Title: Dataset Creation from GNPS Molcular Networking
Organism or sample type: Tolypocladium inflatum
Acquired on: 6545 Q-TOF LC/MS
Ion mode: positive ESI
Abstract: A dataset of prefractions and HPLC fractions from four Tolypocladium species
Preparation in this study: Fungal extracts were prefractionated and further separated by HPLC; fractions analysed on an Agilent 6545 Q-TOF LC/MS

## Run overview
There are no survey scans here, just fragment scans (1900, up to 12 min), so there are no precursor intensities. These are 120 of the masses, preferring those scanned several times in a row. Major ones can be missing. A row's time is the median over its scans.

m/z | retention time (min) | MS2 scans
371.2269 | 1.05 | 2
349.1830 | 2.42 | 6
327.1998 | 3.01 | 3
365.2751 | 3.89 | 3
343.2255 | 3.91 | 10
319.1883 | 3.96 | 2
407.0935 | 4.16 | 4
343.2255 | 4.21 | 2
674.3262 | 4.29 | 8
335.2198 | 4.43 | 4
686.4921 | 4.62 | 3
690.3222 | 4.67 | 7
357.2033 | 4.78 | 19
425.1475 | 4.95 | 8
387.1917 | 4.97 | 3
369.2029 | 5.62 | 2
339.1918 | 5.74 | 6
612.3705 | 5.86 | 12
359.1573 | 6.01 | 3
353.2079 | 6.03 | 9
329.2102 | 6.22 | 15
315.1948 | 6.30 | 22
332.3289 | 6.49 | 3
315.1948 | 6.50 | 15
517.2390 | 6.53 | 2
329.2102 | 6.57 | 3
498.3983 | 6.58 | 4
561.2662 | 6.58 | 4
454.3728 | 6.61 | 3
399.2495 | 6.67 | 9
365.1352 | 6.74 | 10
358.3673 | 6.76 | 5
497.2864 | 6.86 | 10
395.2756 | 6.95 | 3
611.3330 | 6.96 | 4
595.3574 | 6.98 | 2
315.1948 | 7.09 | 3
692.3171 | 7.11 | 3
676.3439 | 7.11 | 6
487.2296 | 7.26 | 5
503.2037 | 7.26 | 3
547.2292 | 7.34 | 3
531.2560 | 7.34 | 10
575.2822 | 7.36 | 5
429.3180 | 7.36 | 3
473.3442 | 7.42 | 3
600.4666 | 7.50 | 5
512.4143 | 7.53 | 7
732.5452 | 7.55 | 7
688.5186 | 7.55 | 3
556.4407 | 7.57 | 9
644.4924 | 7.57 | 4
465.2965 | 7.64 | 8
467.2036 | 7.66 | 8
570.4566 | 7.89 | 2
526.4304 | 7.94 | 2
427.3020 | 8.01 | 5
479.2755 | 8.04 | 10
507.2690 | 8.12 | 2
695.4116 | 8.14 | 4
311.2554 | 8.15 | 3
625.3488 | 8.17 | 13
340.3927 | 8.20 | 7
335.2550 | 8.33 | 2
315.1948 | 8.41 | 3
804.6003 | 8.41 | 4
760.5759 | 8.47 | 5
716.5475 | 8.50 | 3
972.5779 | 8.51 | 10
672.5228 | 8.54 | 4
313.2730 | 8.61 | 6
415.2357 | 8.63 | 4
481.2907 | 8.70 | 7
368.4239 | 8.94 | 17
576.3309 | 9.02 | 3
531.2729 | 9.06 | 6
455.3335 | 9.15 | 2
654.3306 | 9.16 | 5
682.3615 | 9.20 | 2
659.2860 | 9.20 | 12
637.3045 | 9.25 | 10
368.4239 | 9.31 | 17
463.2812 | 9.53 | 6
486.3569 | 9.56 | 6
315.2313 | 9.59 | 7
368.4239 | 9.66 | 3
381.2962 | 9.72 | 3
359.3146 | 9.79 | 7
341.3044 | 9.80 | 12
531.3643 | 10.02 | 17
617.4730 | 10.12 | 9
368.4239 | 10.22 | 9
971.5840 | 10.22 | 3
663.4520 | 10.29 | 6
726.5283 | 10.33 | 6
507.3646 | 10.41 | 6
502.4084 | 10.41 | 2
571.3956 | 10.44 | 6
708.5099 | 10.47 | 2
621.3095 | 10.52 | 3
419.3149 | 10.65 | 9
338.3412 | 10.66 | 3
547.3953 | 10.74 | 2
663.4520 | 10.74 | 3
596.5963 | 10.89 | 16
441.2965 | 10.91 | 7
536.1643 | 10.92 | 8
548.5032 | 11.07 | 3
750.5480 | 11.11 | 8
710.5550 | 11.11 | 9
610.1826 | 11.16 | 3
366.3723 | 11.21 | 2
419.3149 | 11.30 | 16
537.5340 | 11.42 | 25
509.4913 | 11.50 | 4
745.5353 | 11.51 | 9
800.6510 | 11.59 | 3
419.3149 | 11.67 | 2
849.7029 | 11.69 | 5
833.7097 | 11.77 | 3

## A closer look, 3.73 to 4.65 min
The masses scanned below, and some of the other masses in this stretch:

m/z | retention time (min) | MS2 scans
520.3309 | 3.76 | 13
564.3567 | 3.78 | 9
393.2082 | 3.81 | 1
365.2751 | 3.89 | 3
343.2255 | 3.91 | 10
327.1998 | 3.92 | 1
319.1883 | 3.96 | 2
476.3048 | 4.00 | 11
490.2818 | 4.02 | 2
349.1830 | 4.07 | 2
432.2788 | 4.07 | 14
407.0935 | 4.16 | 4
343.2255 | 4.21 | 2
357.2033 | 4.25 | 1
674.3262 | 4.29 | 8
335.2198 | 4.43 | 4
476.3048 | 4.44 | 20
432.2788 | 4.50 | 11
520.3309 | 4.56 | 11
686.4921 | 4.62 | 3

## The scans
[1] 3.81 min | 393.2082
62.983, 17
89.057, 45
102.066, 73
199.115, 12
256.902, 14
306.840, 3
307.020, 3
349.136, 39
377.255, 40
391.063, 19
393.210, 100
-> Best ion formula, uncertain: C16H34NaO9+. Another ion of the same compound would help confirm this.

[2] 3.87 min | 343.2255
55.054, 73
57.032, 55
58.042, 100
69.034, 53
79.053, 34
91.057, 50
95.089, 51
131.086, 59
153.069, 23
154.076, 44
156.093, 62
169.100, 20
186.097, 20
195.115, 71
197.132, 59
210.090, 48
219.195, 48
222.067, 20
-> Best ion formula, uncertain: C22H31O3+. This scan alone may not settle the call.

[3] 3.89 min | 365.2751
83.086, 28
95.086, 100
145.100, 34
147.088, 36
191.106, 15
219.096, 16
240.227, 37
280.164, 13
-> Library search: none. No confident formula. By mass alone: 95.086 C7H11+, 83.086 C6H11+.

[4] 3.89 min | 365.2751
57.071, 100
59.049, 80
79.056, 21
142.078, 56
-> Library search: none. No confident formula. By mass alone: 59.049 C3H7O+, 57.071 C4H9+.

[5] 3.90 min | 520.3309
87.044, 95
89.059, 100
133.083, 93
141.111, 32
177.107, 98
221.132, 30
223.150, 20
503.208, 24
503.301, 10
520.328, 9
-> The ion is C22H50NO12+. This scan alone may not settle the call.

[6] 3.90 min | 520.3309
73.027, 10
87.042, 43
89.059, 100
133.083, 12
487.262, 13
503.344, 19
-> Likely undecaethylene glycol, OCCOCCOCCOCCOCCOCCOCCOCCOCCOCCOCCO (C22H46O12, [M+NH4]+). This scan alone may not settle the call. Confidence 0.77.
Candidates for C22H46O12 [M+NH4]+, with the chance of each:
  undecaethylene glycol, OCCOCCOCCOCCOCCOCCOCCOCCOCCOCCOCCO 0.77
  other 0.23

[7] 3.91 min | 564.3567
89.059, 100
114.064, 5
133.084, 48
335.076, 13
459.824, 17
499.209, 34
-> Likely dodecaethylene glycol, OCCOCCOCCOCCOCCOCCOCCOCCOCCOCCOCCOCCO (C24H50O13, [M+NH4]+). Some main peaks are unassigned, so the spectrum may be mixed.

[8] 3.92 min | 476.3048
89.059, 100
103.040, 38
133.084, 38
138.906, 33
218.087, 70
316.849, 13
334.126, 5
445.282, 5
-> Likely decaethylene glycol, OCCOCCOCCOCCOCCOCCOCCOCCOCCOCCO (C20H42O11, [M+NH4]+). Some main peaks are unassigned, so the spectrum may be mixed.

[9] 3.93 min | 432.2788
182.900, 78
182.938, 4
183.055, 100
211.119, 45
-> Best ion formula, uncertain: C18H42NO10+. This scan alone may not settle the call. Some main peaks are unassigned, so the spectrum may be mixed.

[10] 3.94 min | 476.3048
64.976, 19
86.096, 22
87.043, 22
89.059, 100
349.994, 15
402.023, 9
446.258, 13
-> Best ion formula, uncertain: C20H46NO11+. Confidence 0.74.

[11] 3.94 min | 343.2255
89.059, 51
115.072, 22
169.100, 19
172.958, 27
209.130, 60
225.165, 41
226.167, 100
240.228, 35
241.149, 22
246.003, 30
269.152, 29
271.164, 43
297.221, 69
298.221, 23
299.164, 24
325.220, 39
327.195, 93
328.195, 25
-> Best ion formula, uncertain: C22H31O3+. Some main peaks are unassigned, so the spectrum may be mixed.

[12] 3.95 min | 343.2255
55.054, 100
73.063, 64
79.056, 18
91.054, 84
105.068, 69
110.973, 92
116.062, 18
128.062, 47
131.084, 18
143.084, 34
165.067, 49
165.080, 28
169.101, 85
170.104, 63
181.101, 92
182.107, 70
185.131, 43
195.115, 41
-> Best ion formula, uncertain: C22H31O3+. This scan alone may not settle the call.

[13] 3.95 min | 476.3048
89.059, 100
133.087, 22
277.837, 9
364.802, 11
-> Tentatively decaethylene glycol, OCCOCCOCCOCCOCCOCCOCCOCCOCCOCCO (C20H42O11, [M+NH4]+). Confidence 0.65.
Candidates for C20H42O11 [M+NH4]+, with the chance of each:
  decaethylene glycol, OCCOCCOCCOCCOCCOCCOCCOCCOCCOCCO 0.65
  COC(COCCOCCOCCOCCOCCOCCOCCOCCO)OC 0.05
  other 0.30

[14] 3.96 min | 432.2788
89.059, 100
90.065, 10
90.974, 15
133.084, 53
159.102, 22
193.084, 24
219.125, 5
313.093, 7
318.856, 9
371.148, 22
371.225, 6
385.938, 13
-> Tentatively Nonaethylene glycol, OCCOCCOCCOCCOCCOCCOCCOCCOCCO or a related isomer (C18H38O10, [M+NH4]+).

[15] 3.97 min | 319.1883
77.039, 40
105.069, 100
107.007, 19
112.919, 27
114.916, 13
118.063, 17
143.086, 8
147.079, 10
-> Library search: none. Ranked ion formulas (unconfirmed): C19H27O4+, score 0.16. By mass alone: 105.069 C8H9+, 77.039 C6H5+.

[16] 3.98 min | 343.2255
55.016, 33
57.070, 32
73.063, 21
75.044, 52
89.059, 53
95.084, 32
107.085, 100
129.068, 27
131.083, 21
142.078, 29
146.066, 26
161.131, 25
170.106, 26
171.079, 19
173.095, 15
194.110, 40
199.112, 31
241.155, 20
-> Best ion formula, uncertain: C22H31O3+. Confidence 0.62.

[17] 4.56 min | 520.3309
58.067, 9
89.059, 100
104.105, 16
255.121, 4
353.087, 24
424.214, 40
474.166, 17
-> Likely undecaethylene glycol, OCCOCCOCCOCCOCCOCCOCCOCCOCCOCCOCCO (C22H46O12, [M+NH4]+). Confidence 0.83.
Candidates for C22H46O12 [M+NH4]+, with the chance of each:
  undecaethylene glycol, OCCOCCOCCOCCOCCOCCOCCOCCOCCOCCOCCO 0.83
  other 0.17

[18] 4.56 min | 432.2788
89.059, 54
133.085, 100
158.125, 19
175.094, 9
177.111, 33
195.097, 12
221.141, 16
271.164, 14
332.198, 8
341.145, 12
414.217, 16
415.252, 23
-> The ion is C18H42NO10+. This scan alone may not settle the call.

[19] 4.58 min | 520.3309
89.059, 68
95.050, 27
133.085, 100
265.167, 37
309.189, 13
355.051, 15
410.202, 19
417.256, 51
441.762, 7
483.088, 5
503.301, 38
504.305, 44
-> Best ion formula, uncertain: C22H50NO12+.

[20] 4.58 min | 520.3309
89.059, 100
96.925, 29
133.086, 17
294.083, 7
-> Tentatively undecaethylene glycol, OCCOCCOCCOCCOCCOCCOCCOCCOCCOCCOCCO (C22H46O12, [M+NH4]+).

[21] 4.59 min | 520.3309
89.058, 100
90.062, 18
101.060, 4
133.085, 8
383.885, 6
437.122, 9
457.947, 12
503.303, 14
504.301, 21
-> Best ion formula, uncertain: C22H50NO12+.

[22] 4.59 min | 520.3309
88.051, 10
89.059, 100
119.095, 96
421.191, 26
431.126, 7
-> Best ion formula, uncertain: C22H50NO12+. This scan alone may not settle the call.

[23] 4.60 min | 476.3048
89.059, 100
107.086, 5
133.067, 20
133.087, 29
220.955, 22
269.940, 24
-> Likely decaethylene glycol, OCCOCCOCCOCCOCCOCCOCCOCCOCCOCCO (C20H42O11, [M+NH4]+). Confidence 0.83. Class: Organooxygen compounds.
Candidates for C20H42O11 [M+NH4]+, with the chance of each:
  decaethylene glycol, OCCOCCOCCOCCOCCOCCOCCOCCOCCOCCO 0.83
  other 0.17

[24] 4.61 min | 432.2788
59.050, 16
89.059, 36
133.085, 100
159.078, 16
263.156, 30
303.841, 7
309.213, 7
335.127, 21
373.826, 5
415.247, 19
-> The ion is C18H42NO10+. This scan alone may not settle the call.

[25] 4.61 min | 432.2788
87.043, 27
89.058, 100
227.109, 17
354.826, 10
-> Best ion formula, uncertain: C18H42NO10+.

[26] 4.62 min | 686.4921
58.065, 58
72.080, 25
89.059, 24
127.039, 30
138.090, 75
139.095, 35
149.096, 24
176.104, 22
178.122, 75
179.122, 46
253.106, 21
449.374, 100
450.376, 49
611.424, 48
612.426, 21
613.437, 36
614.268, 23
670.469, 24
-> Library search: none. No confident formula. By mass alone: 149.096 C10H13O+, 127.039 C6H7O3+, 89.059 C4H9O2+, 72.080 C4H10N+, 58.065 C3H8N+. Often a marker: 89.059 (polyethylene glycol unit); isomers are possible.

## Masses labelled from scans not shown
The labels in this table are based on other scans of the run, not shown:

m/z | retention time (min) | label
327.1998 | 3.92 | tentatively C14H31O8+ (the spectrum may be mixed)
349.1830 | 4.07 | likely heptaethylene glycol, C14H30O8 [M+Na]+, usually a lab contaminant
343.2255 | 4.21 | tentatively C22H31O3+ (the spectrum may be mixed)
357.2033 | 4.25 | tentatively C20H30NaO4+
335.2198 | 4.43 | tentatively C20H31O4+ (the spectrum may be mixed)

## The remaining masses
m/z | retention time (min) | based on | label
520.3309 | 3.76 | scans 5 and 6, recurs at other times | likely undecaethylene glycol, C22H46O12 [M+NH4]+, usually a lab contaminant (perhaps background, or a peak's tail)
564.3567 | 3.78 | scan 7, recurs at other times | likely dodecaethylene glycol, C24H50O13 [M+NH4]+ (the spectrum may be mixed), usually a lab contaminant (perhaps background, or a peak's tail)
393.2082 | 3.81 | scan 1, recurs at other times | tentatively C16H34NaO9+ (perhaps background, or a peak's tail)
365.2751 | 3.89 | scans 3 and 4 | not assigned
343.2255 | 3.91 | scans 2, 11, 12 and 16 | tentatively C22H31O3+
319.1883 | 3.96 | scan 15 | not assigned
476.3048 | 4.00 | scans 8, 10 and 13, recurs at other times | likely decaethylene glycol, C20H42O11 [M+NH4]+ (the spectrum may be mixed), usually a lab contaminant (perhaps background, or a peak's tail)
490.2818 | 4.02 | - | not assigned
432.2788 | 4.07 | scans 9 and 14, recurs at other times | tentatively Nonaethylene glycol or an isomer, C18H38O10 [M+NH4]+, usually a lab contaminant (perhaps background, or a peak's tail)
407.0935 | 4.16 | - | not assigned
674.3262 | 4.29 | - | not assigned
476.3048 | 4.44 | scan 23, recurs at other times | likely decaethylene glycol, C20H42O11 [M+NH4]+, usually a lab contaminant (perhaps background, or a peak's tail)
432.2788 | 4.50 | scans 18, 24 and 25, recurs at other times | probably C18H42NO10+ (perhaps background, or a peak's tail)
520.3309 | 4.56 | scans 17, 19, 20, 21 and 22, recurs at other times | likely undecaethylene glycol, C22H46O12 [M+NH4]+, usually a lab contaminant (perhaps background, or a peak's tail)
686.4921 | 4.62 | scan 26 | not assigned